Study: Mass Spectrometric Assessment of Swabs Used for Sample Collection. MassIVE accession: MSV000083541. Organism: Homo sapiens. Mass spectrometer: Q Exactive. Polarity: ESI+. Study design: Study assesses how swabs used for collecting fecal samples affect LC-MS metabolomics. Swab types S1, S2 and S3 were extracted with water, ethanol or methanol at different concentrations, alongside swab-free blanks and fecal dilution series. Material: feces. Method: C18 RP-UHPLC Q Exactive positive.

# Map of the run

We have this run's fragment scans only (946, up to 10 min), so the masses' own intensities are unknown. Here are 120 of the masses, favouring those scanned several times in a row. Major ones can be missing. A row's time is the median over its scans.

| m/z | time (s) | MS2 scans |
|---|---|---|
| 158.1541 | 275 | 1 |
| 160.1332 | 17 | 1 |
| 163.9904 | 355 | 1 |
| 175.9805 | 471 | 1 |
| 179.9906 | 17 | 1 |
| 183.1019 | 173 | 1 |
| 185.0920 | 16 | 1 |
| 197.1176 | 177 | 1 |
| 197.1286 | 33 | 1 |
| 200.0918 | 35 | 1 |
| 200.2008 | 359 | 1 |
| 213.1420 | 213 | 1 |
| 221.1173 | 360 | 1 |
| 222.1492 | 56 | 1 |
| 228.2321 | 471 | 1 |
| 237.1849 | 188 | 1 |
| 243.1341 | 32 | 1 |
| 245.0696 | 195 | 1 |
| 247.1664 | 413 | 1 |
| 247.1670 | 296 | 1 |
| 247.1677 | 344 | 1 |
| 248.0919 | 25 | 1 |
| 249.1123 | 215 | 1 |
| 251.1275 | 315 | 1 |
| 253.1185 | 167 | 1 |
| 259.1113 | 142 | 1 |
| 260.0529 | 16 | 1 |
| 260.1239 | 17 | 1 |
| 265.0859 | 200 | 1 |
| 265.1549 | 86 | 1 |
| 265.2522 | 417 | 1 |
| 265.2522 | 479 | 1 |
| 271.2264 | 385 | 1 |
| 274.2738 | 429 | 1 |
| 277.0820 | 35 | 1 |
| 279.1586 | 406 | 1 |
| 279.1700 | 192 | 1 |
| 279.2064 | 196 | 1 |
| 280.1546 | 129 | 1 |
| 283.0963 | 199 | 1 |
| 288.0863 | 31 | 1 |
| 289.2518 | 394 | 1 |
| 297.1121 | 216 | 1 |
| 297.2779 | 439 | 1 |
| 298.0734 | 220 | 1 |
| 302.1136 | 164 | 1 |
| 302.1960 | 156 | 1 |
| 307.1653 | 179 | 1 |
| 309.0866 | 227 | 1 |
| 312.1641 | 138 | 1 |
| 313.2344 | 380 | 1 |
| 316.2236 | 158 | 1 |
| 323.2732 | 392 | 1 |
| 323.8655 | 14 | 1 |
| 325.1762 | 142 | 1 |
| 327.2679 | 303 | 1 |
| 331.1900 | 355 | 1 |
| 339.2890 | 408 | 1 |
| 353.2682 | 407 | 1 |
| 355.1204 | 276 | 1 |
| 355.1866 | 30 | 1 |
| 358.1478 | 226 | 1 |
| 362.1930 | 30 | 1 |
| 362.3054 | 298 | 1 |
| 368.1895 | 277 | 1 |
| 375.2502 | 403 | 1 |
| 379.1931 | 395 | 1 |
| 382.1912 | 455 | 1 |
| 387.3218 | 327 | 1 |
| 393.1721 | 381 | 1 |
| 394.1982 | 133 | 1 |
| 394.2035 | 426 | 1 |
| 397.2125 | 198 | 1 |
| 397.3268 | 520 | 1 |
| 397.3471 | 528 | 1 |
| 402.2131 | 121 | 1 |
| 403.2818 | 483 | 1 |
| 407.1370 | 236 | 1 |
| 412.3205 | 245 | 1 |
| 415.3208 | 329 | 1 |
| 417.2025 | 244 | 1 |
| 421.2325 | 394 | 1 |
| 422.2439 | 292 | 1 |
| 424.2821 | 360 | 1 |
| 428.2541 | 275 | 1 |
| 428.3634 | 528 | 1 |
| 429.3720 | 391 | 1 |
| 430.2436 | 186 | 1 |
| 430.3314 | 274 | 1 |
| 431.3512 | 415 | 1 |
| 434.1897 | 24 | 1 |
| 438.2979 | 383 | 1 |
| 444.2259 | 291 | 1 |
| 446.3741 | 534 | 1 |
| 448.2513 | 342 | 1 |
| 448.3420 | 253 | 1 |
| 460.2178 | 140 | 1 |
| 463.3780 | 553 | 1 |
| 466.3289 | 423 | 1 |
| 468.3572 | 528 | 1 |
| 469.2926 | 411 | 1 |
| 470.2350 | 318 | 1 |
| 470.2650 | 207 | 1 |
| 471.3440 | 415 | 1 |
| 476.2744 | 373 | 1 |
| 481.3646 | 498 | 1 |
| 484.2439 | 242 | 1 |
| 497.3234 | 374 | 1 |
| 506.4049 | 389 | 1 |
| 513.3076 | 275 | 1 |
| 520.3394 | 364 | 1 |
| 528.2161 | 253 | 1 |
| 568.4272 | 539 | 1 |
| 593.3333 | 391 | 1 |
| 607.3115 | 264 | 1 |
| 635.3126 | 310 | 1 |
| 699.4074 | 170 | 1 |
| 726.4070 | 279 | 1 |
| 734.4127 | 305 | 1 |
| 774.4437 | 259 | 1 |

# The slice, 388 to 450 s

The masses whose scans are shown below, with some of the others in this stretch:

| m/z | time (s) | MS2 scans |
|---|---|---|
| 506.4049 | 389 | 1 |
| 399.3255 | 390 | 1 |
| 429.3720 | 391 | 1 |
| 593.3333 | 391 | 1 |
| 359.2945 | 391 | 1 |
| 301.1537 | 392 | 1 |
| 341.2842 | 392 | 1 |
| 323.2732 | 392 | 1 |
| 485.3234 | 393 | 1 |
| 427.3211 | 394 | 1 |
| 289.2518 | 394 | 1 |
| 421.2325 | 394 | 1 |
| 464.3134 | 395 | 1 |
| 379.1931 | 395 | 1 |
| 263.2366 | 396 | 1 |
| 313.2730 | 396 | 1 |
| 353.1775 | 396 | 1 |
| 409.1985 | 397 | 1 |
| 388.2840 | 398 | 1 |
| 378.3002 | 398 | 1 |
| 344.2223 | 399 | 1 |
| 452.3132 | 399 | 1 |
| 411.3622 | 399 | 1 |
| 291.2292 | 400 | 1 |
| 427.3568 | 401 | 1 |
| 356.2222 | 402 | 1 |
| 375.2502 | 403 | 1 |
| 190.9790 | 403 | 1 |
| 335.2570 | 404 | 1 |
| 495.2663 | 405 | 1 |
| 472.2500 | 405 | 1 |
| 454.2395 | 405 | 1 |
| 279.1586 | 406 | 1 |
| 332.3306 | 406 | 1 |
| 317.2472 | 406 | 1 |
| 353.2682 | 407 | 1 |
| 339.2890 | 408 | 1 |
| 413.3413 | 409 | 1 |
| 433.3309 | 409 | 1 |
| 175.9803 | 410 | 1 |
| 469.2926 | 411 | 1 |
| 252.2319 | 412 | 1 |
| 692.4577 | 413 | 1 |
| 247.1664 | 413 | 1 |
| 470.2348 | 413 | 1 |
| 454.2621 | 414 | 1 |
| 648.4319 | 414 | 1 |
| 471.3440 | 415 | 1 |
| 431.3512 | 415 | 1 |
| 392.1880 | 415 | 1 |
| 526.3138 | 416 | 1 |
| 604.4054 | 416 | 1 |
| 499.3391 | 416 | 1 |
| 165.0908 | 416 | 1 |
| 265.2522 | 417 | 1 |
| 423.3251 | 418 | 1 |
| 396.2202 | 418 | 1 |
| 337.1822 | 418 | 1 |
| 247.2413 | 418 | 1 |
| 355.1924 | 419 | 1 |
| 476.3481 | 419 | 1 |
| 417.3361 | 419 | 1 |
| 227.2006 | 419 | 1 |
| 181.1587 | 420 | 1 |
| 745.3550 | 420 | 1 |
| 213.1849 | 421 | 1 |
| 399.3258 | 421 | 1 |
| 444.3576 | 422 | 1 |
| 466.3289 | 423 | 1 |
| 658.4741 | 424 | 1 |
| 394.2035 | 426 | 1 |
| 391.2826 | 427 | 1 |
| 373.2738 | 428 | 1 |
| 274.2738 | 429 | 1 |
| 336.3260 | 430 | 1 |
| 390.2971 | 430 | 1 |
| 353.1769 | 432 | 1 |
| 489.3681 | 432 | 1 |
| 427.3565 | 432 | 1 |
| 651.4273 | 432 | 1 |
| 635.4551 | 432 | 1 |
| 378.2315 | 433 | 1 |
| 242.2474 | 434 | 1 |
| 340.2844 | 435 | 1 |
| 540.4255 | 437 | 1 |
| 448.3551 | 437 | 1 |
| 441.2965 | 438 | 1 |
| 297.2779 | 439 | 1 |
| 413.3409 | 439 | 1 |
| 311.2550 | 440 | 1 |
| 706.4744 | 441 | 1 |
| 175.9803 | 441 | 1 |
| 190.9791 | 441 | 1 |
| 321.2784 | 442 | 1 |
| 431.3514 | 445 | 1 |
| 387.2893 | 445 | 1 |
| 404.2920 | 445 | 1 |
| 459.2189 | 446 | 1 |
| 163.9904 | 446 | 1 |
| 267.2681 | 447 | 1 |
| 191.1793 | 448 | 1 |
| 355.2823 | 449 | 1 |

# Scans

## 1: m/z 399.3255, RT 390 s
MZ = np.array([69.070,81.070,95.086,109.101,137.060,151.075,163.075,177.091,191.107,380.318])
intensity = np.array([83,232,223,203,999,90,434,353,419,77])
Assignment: Likely formula C27H42O2 ([M+H]+, ion C27H43O2+). Estimated probability 0.73.
Peak formulas, by exact mass: 191.107 = C12H15O2+; 177.091 = C11H13O2+; 163.075 = C10H11O2+; 151.075 = C9H11O2+; 137.060 = C8H9O2+; 109.101 = C8H13+; 95.086 = C7H11+; 81.070 = C6H9+; 69.070 = C5H9+

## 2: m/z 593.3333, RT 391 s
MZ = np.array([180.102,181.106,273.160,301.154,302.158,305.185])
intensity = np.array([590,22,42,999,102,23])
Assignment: The ion is C33H45N4O6+. Estimated probability 1.00. Class: Tetrapyrroles and derivatives.
Peak formulas, by exact mass: 301.154 = C17H21N2O3+; 273.160 = C16H21N2O2+; 180.102 = C10H14NO2+

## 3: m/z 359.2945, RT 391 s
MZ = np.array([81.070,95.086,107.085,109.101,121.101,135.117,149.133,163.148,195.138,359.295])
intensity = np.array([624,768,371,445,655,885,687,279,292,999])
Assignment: [M+H-H2O]+ of Lithocholic acid (C24H40O3); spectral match. CC(CCC(=O)O)C1CCC2C3CCC4CC(O)CCC4(C)C3CCC12C.
Peak formulas, by exact mass: 359.295 = precursor; 195.138 = C12H19O2+; 163.148 = C12H19+; 149.133 = C11H17+; 135.117 = C10H15+; 121.101 = C9H13+; 109.101 = C8H13+; 107.085 = C8H11+; 95.086 = C7H11+; 81.070 = C6H9+

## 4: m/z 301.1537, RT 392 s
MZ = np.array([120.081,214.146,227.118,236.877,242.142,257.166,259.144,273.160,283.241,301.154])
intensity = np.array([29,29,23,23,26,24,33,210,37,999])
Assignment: Ranked ion formulas (unconfirmed): C17H21N2O3+, score 0.76. If right, neutral C17H20N2O3, [M+H]+. If C17H21N2O3+: peaks explained: 273.160 C16H21N2O2+, 259.144 C15H19N2O2+, 257.166 C16H21N2O+, 227.118 C14H15N2O+, 120.081 C8H10N+. Mass differences fit CO to 273.160, C2H2O to 259.144.

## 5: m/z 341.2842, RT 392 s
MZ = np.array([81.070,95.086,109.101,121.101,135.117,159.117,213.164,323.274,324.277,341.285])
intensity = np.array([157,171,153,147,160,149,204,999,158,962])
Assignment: Appears at about the same time as scan 3, and together they fit one molecule, C24H40O3, as [M+H-H2O]+ there and [M+H-2H2O]+ here. So this ion is probably C24H37O+.
Chance of each structure: CC(CCC=O)C1CCC2C3CCC4CC(O)CCC4(C)C3=CCC12C as [M+H-H2O]+ 4%; CC(=O)CCCC1CCC2C3CC=C4CC(O)CCC4(C)C3CCC12C as [M+H-H2O]+ 3%; Lithocholic acid, CC(CCC(=O)O)C1CCC2C3CCC4CC(O)CCC4(C)C3CCC12C as [M+H-2H2O]+ 3%; none of these 90%
Peak formulas, by exact mass: 341.285 = precursor; 323.274 = C24H35+ loss of H2O; 213.164 = C16H21+; 159.117 = C12H15+; 135.117 = C10H15+; 121.101 = C9H13+; 109.101 = C8H13+; 95.086 = C7H11+; 81.070 = C6H9+

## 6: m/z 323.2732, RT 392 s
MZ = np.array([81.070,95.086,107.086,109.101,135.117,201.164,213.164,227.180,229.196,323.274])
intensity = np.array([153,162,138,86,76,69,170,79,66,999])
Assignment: Ion formula probably C24H35+. Estimated probability 0.88.
Peak formulas, by exact mass: 323.274 = precursor; 229.196 = C17H25+ loss of C7H10; 227.180 = C17H23+ loss of C7H12; 213.164 = C16H21+; 201.164 = C15H21+; 135.117 = C10H15+; 109.101 = C8H13+; 107.086 = C8H11+; 95.086 = C7H11+; 81.070 = C6H9+

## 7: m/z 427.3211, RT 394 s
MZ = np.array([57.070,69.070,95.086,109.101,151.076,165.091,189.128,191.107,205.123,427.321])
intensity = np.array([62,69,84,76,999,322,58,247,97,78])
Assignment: The ion is C28H43O3+. Estimated probability 1.00. Class: Prenol lipids.
Chance of each structure for C28H42O3 [M+H]+: 13'-Hydroxy-gamma-tocotrienol, CC(=CCCC(C)=CCCC(C)=CCCC1(C)CCc2cc(O)c(C)c(C)c2O1)CO 12%; CC(=CCCC1(C)CCc2cc(O)c(C)c(C)c2O1)CCC=C(C)CCC(=O)C(C)C (in silico) 3%; none of these 85%
Peak formulas, by exact mass: 427.321 = precursor; 205.123 = C13H17O2+; 191.107 = C12H15O2+; 189.128 = C13H17O+; 165.091 = C10H13O2+; 151.076 = C9H11O2+; 109.101 = C8H13+; 95.086 = C7H11+; 69.070 = C5H9+; 57.070 = C4H9+

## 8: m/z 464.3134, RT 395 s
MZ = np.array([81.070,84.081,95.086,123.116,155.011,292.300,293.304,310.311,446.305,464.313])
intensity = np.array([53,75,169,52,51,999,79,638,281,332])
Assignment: Tentative: LPE O-18:2 (C23H46NO6P, [M+H]+). The chain is known only by its carbons and double bonds.
Peak formulas, by exact mass: 464.313 = precursor; 310.311 = C20H40NO+; 292.300 = C20H38N+; 155.011 = C3H8O5P+; 123.116 = C9H15+; 95.086 = C7H11+; 84.081 = C5H10N+; 81.070 = C6H9+

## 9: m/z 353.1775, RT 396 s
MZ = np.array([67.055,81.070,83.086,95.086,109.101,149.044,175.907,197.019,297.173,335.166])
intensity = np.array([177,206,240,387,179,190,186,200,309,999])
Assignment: Mass differences fit H2O to 335.166. Low-mass fragments fit 109.101 C8H13+, 95.086 C7H11+, 83.086 C6H11+, 81.070 C6H9+, 67.055 C5H7+.

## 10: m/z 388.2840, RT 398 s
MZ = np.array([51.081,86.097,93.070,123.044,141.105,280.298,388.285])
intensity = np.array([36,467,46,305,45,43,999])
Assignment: Ion formula probably C24H38NO3+. Estimated probability 0.71.
Chance of each structure for C24H37NO3 [M+H]+: CC12CCC3C(CC4OC45CC4OC4CC35C)C1CC(N1CCCCC1)C2O 11%; none of these 89%
Peak formulas, by exact mass: 388.285 = precursor; 123.044 = C7H7O2+; 93.070 = C7H9+; 86.097 = C5H12N+

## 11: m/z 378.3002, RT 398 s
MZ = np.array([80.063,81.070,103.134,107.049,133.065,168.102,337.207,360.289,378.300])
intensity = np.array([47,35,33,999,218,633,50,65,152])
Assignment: The ion is C23H40NO3+. Estimated probability 1.00.
Peak formulas, by exact mass: 378.300 = precursor; 360.289 = C23H38NO2+ loss of H2O; 168.102 = C9H14NO2+; 133.065 = C9H9O+; 107.049 = C7H7O+

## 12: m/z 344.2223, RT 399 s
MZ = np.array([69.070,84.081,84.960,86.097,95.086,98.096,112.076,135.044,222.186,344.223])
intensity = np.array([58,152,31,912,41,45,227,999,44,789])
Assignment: Level 2: Piperolein B | C21H29NO3 | [M+H]+ | O=C(CCCCCCC=Cc1ccc2c(c1)OCO2)N1CCCCC1.
Peak formulas, by exact mass: 344.223 = precursor; 222.186 = C14H24NO+ from *C=CCCCCCCC(=O)N1CCCCC1; 135.044 = C8H7O2+; 112.076 = C6H10NO+ from *C(=O)N1CCCCC1; 98.096 = C6H12N+; 86.097 = C5H12N+ from *N1CCCCC1; 84.081 = C5H10N+ tetrahydropyridinium (piperidine type); 69.070 = C5H9+

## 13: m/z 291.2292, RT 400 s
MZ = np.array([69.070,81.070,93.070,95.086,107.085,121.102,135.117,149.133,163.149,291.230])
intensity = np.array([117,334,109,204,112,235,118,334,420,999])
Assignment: The ion is C17H32NaO2+. This ion alone may not settle the call. Estimated probability 0.91.
Peak formulas, by exact mass: 291.230 = precursor; 163.149 = C12H19+; 149.133 = C11H17+; 135.117 = C10H15+; 121.102 = C9H13+; 107.085 = C8H11+; 95.086 = C7H11+; 93.070 = C7H9+; 81.070 = C6H9+; 69.070 = C5H9+

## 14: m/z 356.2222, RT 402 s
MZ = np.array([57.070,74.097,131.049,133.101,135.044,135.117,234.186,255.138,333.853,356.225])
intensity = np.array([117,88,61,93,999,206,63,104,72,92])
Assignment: The ion is C22H30NO3+. Estimated probability 1.00. Class: Benzodioxoles.
Peak formulas, by exact mass: 356.225 = precursor; 255.138 = C17H19O2+; 234.186 = C15H24NO+; 135.117 = C10H15+; 135.044 = C8H7O2+; 133.101 = C10H13+; 131.049 = C9H7O+; 74.097 = C4H12N+; 57.070 = C4H9+

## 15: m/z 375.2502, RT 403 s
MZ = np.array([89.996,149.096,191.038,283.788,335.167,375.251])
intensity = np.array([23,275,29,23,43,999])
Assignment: Likely formula C21H36O4 ([M+Na]+, ion C21H36NaO4+). This ion alone may not settle the call. Estimated probability 0.86.
Peak formulas, by exact mass: 375.251 = precursor; 149.096 = C10H13O+

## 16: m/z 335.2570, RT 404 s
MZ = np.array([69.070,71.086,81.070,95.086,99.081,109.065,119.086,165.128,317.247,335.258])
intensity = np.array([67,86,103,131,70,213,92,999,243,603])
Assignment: The ion is C21H35O3+. Estimated probability 0.99.
Peak formulas, by exact mass: 335.258 = precursor; 317.247 = C21H33O2+ loss of H2O; 165.128 = C11H17O+; 119.086 = C9H11+; 109.065 = C7H9O+; 99.081 = C6H11O+; 95.086 = C7H11+; 81.070 = C6H9+; 71.086 = C5H11+; 69.070 = C5H9+

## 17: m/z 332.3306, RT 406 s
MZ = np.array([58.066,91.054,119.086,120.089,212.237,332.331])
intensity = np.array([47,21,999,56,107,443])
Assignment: Likely dodecyl-[(4-ethylphenyl)methyl]-dimethylazanium, CCCCCCCCCCCC[N+](C)(C)Cc1ccc(CC)cc1 or a close isomer (C23H42N, [M]+). Estimated probability 0.72.
Peak formulas, by exact mass: 332.331 = precursor; 212.237 = C14H30N+; 119.086 = C9H11+; 58.066 = C3H8N+

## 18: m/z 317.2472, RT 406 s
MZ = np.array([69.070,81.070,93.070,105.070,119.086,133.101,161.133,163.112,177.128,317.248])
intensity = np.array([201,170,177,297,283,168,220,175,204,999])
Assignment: The ion is C21H33O2+. Estimated probability 0.99.
Peak formulas, by exact mass: 317.248 = precursor; 177.128 = C12H17O+; 163.112 = C11H15O+; 161.133 = C12H17+; 133.101 = C10H13+; 119.086 = C9H11+; 105.070 = C8H9+; 93.070 = C7H9+; 81.070 = C6H9+; 69.070 = C5H9+

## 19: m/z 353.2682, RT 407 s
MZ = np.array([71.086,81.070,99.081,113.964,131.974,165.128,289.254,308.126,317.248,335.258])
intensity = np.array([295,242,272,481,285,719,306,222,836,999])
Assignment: Comes out with scan 15, and the two masses fit one molecule, C21H36O4, as [M+Na]+ there and [M+H]+ here. That would make the ion C21H37O4+.
Peak formulas, by exact mass: 335.258 = C21H35O3+ loss of H2O; 317.248 = C21H33O2+ loss of 2 H2O; 289.254 = C20H33O+ loss of CH2O2 + H2O; 165.128 = C11H17O+; 99.081 = C6H11O+; 81.070 = C6H9+; 71.086 = C5H11+

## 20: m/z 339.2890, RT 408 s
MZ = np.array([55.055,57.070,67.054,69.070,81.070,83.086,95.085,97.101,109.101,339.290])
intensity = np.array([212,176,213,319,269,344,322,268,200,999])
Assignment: The ion is C21H39O3+. Estimated probability 1.00. Class: Glycerolipids.
Peak formulas, by exact mass: 339.290 = precursor; 109.101 = C8H13+; 97.101 = C7H13+; 95.085 = C7H11+; 83.086 = C6H11+; 81.070 = C6H9+; 69.070 = C5H9+; 67.054 = C5H7+; 57.070 = C4H9+; 55.055 = C4H7+

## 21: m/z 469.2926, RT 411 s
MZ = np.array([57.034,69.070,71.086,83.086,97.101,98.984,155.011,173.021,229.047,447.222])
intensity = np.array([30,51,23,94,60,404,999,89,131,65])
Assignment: [M+H]+ of LPG O-16:1, C22H45O8P. Estimated probability 0.92.
Peak formulas, by exact mass: 229.047 = C6H14O7P+; 173.021 = C3H10O6P+; 155.011 = C3H8O5P+; 98.984 = H4O4P+; 97.101 = C7H13+; 83.086 = C6H11+; 69.070 = C5H9+

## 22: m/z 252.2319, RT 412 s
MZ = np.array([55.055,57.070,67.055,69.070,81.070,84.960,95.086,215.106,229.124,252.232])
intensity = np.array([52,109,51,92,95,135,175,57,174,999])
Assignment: The ion is C16H30NO+. Estimated probability 0.93.
Peak formulas, by exact mass: 252.232 = precursor; 95.086 = C7H11+; 81.070 = C6H9+; 69.070 = C5H9+; 67.055 = C5H7+; 57.070 = C4H9+; 55.055 = C4H7+

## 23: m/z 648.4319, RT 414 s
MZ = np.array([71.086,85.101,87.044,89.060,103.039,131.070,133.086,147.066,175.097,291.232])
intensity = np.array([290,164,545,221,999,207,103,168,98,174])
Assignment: Level 3: related to the [M+NH4]+ ion of Nonoxynol-9, CCCCCCCCCc1ccc(OCCOCCOCCOCCOCCOCCOCCOCCOCCO)cc1, with +O -H2 (+13.9793 Da). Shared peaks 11, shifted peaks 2. Formula C33H58O11, [M+NH4]+. The formula is firmer than the structure.
Peak formulas, by exact mass: 291.232 = C19H31O2+; 175.097 = C8H15O4+; 147.066 = C6H11O4+; 133.086 = C6H13O3+; 131.070 = C6H11O3+; 103.039 = C4H7O3+; 89.060 = C4H9O2+; 87.044 = C4H7O2+; 85.101 = C6H13+; 71.086 = C5H11+

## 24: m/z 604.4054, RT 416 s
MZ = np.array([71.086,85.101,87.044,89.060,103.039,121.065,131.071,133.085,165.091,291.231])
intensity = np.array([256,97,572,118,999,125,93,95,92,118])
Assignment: Tentatively CCCCCCCCCc1ccc(OCCOCCOCCOCCOCCOCCOCCOCC(=O)O)cc1 or a related isomer (C31H54O10, [M+NH4]+). Estimated probability 0.52.
Chance of each structure for C31H54O10 [M+NH4]+: CCCCCCCCCc1ccc(OCCOCCOCCOCCOCCOCCOCCOCC(=O)O)cc1 39%; CCC(C)CCC(CC)c1ccc(OCCOCCOCCOCCOCCOCCOCCOCC(=O)O)cc1 5%; CCCCCCC(C)(C)c1ccc(OCCOCCOCCOCCOCCOCCOCCOCC(=O)O)cc1 (in silico) 3%; none of these 53%
Peak formulas, by exact mass: 291.231 = C19H31O2+; 165.091 = C10H13O2+; 133.085 = C6H13O3+; 131.071 = C6H11O3+; 121.065 = C8H9O+; 103.039 = C4H7O3+; 89.060 = C4H9O2+; 87.044 = C4H7O2+; 85.101 = C6H13+; 71.086 = C5H11+

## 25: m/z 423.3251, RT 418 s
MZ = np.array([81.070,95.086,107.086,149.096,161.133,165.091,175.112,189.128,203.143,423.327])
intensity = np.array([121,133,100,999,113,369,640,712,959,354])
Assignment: Ranked ion formulas (unconfirmed): C29H43O2+, score 0.77. If C29H43O2+: peaks explained: 203.143 C14H19O+, 189.128 C13H17O+, 175.112 C12H15O+, 165.091 C10H13O2+, 161.133 C12H17+, 149.096 C10H13O+, 107.086 C8H11+, 95.086 C7H11+, 81.070 C6H9+.

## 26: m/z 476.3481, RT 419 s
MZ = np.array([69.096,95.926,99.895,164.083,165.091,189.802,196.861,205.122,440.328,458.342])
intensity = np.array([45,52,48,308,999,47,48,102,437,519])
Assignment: Ranked ion formulas (unconfirmed): C25H51NO5P+, score 0.16. Mass differences fit 2 H2O to 440.328.

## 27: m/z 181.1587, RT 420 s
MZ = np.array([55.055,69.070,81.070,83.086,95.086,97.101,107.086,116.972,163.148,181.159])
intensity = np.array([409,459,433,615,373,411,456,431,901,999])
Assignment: The ion is C12H21O+. Estimated probability 1.00.
Peak formulas, by exact mass: 181.159 = precursor; 163.148 = C12H19+ loss of H2O; 107.086 = C8H11+ loss of C4H10O; 97.101 = C7H13+ loss of C5H8O; 95.086 = C7H11+ loss of C5H10O; 83.086 = C6H11+ loss of C6H10O; 81.070 = C6H9+; 69.070 = C5H9+; 55.055 = C4H7+

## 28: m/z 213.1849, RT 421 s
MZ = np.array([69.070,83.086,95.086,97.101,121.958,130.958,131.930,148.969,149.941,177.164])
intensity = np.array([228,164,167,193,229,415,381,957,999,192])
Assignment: The ion is C13H25O2+. A better scan would help confirm this. Much of the strong signal is not assigned to this ion.

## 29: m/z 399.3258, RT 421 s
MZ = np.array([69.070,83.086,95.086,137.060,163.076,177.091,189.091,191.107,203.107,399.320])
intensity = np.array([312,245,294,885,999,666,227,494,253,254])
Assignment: Likely formula C27H42O2 ([M+H]+, ion C27H43O2+). Estimated probability 0.72. Class: Prenol lipids.
Peak formulas, by exact mass: 203.107 = C13H15O2+; 191.107 = C12H15O2+; 189.091 = C12H13O2+; 177.091 = C11H13O2+; 163.076 = C10H11O2+; 137.060 = C8H9O2+; 95.086 = C7H11+; 83.086 = C6H11+; 69.070 = C5H9+

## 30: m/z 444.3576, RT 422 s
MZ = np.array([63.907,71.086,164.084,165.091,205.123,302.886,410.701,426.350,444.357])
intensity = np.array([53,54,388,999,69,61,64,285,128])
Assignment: Formula only (level 4): ion C27H46N3O2+; adduct uncertain.
Peak formulas, by exact mass: 444.357 = precursor; 426.350 = C27H44N3O+ loss of H2O; 205.123 = C13H17O2+; 165.091 = C10H13O2+; 164.084 = C10H12O2+•; 71.086 = C5H11+

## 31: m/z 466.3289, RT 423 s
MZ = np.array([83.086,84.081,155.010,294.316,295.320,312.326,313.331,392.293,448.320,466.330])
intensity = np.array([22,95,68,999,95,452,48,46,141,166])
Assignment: Likely formula C23H48NO6P ([M+H]+, ion C23H49NO6P+). Estimated probability 0.97.
Chance of each structure for C23H48NO6P [M+H]+: CCCCCCCCC=CCCCCCCCCNCCOP(=O)(O)OCC(O)CO (in silico) 9%; none of these 91%
Peak formulas, by exact mass: 466.330 = precursor; 448.320 = C23H47NO5P+ loss of H2O; 392.293 = C20H43NO4P+ loss of C3H6O2; 312.326 = C20H42NO+; 294.316 = C20H40N+; 155.010 = C3H8O5P+; 84.081 = C5H10N+

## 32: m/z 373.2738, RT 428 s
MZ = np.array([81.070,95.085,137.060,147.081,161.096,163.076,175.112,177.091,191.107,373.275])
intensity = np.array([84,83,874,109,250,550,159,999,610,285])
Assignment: The ion is C24H37O3+. Estimated probability 0.99.
Peak formulas, by exact mass: 373.275 = precursor; 191.107 = C12H15O2+; 177.091 = C11H13O2+; 175.112 = C12H15O+; 163.076 = C10H11O2+; 161.096 = C11H13O+; 147.081 = C10H11O+; 137.060 = C8H9O2+; 95.085 = C7H11+; 81.070 = C6H9+

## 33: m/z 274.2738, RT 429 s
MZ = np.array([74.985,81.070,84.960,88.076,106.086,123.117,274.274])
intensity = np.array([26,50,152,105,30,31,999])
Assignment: The ion is C16H36NO2+. Estimated probability 0.99.
Peak formulas, by exact mass: 274.274 = precursor; 123.117 = C9H15+; 81.070 = C6H9+

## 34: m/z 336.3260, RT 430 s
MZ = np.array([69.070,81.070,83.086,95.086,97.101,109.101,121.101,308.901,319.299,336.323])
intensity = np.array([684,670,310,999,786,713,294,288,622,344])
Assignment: The ion is C22H42NO+. Estimated probability 0.96.
Peak formulas, by exact mass: 336.323 = precursor; 319.299 = C22H39O+ loss of NH3; 121.101 = C9H13+; 109.101 = C8H13+; 97.101 = C7H13+; 95.086 = C7H11+; 83.086 = C6H11+; 81.070 = C6H9+; 69.070 = C5H9+

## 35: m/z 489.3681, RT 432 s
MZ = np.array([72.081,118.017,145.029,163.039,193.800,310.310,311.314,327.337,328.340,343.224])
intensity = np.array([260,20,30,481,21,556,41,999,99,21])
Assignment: Ion formula probably C29H49N2O4+. Estimated probability 0.65.
Peak formulas, by exact mass: 327.337 = C20H43N2O+; 310.310 = C20H40NO+; 163.039 = C9H7O3+; 72.081 = C4H10N+

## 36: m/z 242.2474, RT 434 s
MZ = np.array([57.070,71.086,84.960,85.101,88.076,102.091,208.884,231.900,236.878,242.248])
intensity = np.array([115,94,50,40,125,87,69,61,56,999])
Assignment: Likely formula C15H31NO ([M+H]+, ion C15H32NO+). Estimated probability 0.98.
Chance of each structure for C15H31NO [M+H]+: Pentadecanamide, CCCCCCCCCCCCCCC(N)=O 44%; none of these 56%
Peak formulas, by exact mass: 242.248 = precursor; 102.091 = C5H12NO+; 88.076 = C4H10NO+; 85.101 = C6H13+; 71.086 = C5H11+; 57.070 = C4H9+

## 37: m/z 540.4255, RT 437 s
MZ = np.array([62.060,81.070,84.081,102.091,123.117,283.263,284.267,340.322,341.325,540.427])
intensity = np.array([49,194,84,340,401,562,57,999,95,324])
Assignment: Likely formula C31H57NO6 ([M+H]+, ion C31H58NO6+). Estimated probability 0.95. Class: Fatty Acyls.
Chance of each structure for C31H57NO6 [M+H]+: CCCCCCCCCCCCCCCC(=O)OCCN1C(C)(C)CC(OC(=O)CCC(=O)O)CC1(C)C (in silico) 23%; none of these 77%
Peak formulas, by exact mass: 540.427 = precursor; 340.322 = C21H42NO2+; 283.263 = C18H35O2+; 123.117 = C9H15+; 102.091 = C5H12NO+; 84.081 = C5H10N+; 81.070 = C6H9+; 62.060 = C2H8NO+

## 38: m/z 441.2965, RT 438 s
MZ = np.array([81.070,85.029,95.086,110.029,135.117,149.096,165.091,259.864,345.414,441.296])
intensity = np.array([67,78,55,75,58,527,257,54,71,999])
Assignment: Ion formula probably C26H42NaO4+. Estimated probability 0.68.
Chance of each structure for C26H42O4 [M+Na]+: CCC1C(=O)C2C3CCC(C(C)CCC(=O)O)C3(C)CCC2C2(C)CCC(O)CC12 5%; 11'-Carboxy-alpha-chromanol, Cc1c(C)c2c(c(C)c1O)CCC(C)(CCCC(C)CCCC(C)CCC(=O)O)O2 4%; CCC1C(O)C2C3CCC(C(C)CCC(=O)O)C3(C)CC(=O)C2C2(C)CCCCC12 3%; none of these 88%
Peak formulas, by exact mass: 441.296 = precursor; 165.091 = C10H13O2+; 149.096 = C10H13O+; 135.117 = C10H15+; 95.086 = C7H11+; 85.029 = C4H5O2+; 81.070 = C6H9+

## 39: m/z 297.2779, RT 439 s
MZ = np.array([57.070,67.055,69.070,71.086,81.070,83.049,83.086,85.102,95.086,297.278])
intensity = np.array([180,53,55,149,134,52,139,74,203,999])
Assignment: The ion is C19H37O2+. Estimated probability 1.00.
Peak formulas, by exact mass: 297.278 = precursor; 95.086 = C7H11+; 85.102 = C6H13+; 83.086 = C6H11+; 83.049 = C5H7O+; 81.070 = C6H9+; 71.086 = C5H11+; 69.070 = C5H9+; 67.055 = C5H7+; 57.070 = C4H9+

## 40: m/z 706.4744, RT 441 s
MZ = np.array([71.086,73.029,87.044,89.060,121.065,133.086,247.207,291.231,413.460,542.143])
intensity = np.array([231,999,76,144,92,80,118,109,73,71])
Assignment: Likely formula C36H64O12 ([M+NH4]+, ion C36H68NO12+). Estimated probability 0.92.
Chance of each structure for C36H64O12 [M+NH4]+: CCCCCCCCCc1ccc(OCCOCCOCCOCCOCCOCCOCCOCCOCCOCCOC=O)cc1 (in silico) 15%; CCCCCCCCCc1ccc(OCCOCCOCCOCCOCCOCCOCCOCCOCCOCC(=O)OC)cc1 8%; CCCCCCCCCc1ccc(OCCOCCOCCOCCOCCOCCOCCOCCOCCOCCC(=O)O)cc1 7%; none of these 70%
Peak formulas, by exact mass: 291.231 = C19H31O2+; 247.207 = C17H27O+; 133.086 = C6H13O3+; 121.065 = C8H9O+; 89.060 = C4H9O2+; 87.044 = C4H7O2+; 73.029 = C3H5O2+; 71.086 = C5H11+

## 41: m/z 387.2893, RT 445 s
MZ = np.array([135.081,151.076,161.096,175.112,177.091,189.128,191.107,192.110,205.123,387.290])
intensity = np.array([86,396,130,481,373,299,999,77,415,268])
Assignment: Ion formula probably C25H39O3+. Estimated probability 0.89.
Peak formulas, by exact mass: 387.290 = precursor; 205.123 = C13H17O2+; 191.107 = C12H15O2+; 189.128 = C13H17O+; 177.091 = C11H13O2+; 175.112 = C12H15O+; 161.096 = C11H13O+; 151.076 = C9H11O2+; 135.081 = C9H11O+

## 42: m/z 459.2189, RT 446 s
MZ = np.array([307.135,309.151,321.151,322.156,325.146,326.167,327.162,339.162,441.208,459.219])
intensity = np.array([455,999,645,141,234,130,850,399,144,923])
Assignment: Ranked ion formulas (unconfirmed): C26H35O5S+, score 0.70. If C26H35O5S+: peaks explained: 441.208 C26H33O4S+, 339.162 C18H27O4S+, 327.162 C17H27O4S+, 325.146 C17H25O4S+, 321.151 C18H25O3S+, 309.151 C17H25O3S+, 307.135 C17H23O3S+. Mass differences fit H2O to 441.208.

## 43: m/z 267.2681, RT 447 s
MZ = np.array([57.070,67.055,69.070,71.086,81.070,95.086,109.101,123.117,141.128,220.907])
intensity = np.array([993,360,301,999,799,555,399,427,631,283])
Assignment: The ion is C18H35O+. Estimated probability 1.00.
Peak formulas, by exact mass: 141.128 = C9H17O+; 123.117 = C9H15+; 109.101 = C8H13+; 95.086 = C7H11+; 81.070 = C6H9+; 71.086 = C5H11+; 69.070 = C5H9+; 67.055 = C5H7+; 57.070 = C4H9+

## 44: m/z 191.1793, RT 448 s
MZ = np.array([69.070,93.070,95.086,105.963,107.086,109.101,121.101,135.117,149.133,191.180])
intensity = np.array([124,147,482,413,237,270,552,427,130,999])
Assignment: The ion is C14H23+. Estimated probability 1.00.
Peak formulas, by exact mass: 191.180 = precursor; 149.133 = C11H17+ loss of C3H6; 135.117 = C10H15+ loss of C4H8; 121.101 = C9H13+ loss of C5H10; 109.101 = C8H13+ loss of C6H10; 107.086 = C8H11+ loss of C6H12; 95.086 = C7H11+ loss of C7H12; 93.070 = C7H9+ loss of C7H14; 69.070 = C5H9+

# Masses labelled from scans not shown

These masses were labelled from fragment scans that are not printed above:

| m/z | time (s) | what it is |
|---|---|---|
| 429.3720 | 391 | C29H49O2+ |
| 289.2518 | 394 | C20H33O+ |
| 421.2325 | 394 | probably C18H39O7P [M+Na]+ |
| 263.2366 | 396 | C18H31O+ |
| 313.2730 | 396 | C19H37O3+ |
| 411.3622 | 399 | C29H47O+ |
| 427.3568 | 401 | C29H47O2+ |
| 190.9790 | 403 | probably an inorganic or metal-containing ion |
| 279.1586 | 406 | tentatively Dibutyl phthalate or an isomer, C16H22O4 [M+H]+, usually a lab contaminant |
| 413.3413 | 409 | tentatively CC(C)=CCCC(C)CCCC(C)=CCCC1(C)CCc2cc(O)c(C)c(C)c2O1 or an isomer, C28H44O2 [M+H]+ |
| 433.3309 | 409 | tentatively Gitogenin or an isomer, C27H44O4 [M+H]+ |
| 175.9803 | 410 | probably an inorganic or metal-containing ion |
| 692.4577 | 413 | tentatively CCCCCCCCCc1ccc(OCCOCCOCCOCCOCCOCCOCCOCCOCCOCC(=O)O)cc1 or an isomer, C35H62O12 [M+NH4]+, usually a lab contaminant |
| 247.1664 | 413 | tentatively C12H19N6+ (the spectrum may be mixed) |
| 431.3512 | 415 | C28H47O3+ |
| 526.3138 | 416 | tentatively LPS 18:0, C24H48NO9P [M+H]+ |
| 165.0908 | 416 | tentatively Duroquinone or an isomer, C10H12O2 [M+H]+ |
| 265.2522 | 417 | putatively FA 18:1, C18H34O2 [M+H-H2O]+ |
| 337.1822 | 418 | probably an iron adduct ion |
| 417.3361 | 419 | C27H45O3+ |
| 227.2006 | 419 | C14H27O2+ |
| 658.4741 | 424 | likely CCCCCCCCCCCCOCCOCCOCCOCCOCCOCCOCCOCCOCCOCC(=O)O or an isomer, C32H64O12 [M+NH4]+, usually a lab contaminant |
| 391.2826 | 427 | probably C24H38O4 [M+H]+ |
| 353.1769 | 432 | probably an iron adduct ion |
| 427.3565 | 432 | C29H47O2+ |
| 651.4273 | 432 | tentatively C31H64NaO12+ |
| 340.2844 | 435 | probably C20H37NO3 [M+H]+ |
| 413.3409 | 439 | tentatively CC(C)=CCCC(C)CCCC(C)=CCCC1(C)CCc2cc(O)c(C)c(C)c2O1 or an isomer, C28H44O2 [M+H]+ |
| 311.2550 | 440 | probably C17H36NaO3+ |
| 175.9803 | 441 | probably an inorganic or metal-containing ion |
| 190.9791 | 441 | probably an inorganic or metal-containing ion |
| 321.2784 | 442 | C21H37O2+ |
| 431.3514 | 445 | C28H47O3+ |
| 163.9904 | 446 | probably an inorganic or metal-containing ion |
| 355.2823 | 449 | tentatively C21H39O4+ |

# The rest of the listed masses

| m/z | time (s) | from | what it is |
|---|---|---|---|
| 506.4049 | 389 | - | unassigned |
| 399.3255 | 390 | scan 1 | probably C27H42O2 [M+H]+ |
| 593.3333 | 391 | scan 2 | C33H45N4O6+ |
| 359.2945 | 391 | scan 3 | putatively Lithocholic acid, C24H40O3 [M+H-H2O]+ |
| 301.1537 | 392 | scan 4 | unassigned |
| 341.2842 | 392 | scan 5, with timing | probably [M+H-2H2O]+ of the molecule that gives 359.2945 (putatively Lithocholic acid) |
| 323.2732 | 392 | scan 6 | tentatively C24H35+ |
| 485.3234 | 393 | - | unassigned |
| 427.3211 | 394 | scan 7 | C28H43O3+ |
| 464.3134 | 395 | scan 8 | tentatively LPE O-18:2 or an isomer, C23H46NO6P [M+H]+ |
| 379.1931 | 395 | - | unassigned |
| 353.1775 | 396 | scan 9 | unassigned |
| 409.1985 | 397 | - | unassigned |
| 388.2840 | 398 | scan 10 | tentatively C24H38NO3+ |
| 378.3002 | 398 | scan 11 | C23H40NO3+ |
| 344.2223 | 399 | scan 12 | putatively Piperolein B, C21H29NO3 [M+H]+ |
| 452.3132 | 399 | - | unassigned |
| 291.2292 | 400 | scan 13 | probably C17H32NaO2+ |
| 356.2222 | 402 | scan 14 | C22H30NO3+ |
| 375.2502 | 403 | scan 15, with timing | probably [M+Na]+ of the molecule that gives 353.2682 (C21H36O4) |
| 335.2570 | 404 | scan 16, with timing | probably [M+H-H2O]+ of the molecule that gives 353.2682 (C21H36O4) |
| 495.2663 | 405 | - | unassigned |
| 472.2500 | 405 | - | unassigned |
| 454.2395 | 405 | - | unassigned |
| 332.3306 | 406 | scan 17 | likely dodecyl-[(4-ethylphenyl)methyl]-dimethylazanium or an isomer, C23H42N [M]+, usually a lab contaminant |
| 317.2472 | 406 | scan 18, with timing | probably [M+H-2H2O]+ of the molecule that gives 353.2682 (C21H36O4) |
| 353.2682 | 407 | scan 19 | probably C21H36O4 [M+H]+ |
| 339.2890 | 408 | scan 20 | C21H39O3+ |
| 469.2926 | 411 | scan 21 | LPG O-16:1, C22H45O8P [M+H]+ |
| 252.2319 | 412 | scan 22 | C16H30NO+ |
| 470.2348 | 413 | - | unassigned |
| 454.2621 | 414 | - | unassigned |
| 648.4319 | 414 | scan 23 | probably C33H58O11 [M+NH4]+ |
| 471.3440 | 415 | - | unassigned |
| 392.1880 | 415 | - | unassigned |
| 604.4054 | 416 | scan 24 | tentatively CCCCCCCCCc1ccc(OCCOCCOCCOCCOCCOCCOCCOCC(=O)O)cc1 or an isomer, C31H54O10 [M+NH4]+, usually a lab contaminant |
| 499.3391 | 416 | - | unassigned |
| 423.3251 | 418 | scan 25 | unassigned |
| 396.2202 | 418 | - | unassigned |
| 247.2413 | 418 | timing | probably [M+H-2H2O]+ of the molecule that gives 265.2522 (putatively FA 18:1) |
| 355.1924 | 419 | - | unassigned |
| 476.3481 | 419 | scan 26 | unassigned |
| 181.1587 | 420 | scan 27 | C12H21O+ |
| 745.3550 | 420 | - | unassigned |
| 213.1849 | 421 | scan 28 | probably C13H25O2+ (the spectrum may be mixed) |
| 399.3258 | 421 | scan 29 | probably C27H42O2 [M+H]+ |
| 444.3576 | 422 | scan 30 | C27H46N3O2+ |
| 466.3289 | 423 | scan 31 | probably C23H48NO6P [M+H]+ |
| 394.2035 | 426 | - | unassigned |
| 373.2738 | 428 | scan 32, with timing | probably [M+H-H2O]+ of the molecule that gives 391.2826 (C24H38O4) |
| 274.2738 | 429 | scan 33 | C16H36NO2+ |
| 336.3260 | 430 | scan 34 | C22H42NO+ |
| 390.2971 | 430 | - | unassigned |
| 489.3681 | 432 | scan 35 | tentatively C29H49N2O4+ |
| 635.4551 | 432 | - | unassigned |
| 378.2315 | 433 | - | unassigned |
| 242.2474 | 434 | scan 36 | probably C15H31NO [M+H]+ |
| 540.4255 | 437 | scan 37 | probably C31H57NO6 [M+H]+ |
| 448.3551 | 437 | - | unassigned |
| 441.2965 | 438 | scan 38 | tentatively C26H42NaO4+ |
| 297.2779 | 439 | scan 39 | C19H37O2+ |
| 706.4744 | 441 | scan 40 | probably C36H64O12 [M+NH4]+ |
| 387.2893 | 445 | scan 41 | tentatively C25H39O3+ |
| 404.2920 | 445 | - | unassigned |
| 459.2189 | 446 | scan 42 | unassigned |
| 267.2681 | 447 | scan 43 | C18H35O+ |
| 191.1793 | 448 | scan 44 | C14H23+ |

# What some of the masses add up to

- At 391 s, 2 masses probably come from one molecule, putatively Lithocholic acid (C24H40O3): 359.2945 [M+H-H2O]+ and 341.2842 [M+H-2H2O]+.
- At 407 s, 4 masses probably come from one molecule, C21H36O4: 353.2682 [M+H]+, 375.2502 [M+Na]+, 335.2570 [M+H-H2O]+ and 317.2472 [M+H-2H2O]+.
- At 417 s, 2 masses probably come from one molecule, putatively FA 18:1 (C18H34O2): 265.2522 [M+H-H2O]+ and 247.2413 [M+H-2H2O]+.
- At 427 s, 2 masses probably come from one molecule, C24H38O4: 391.2826 [M+H]+ and 373.2738 [M+H-H2O]+.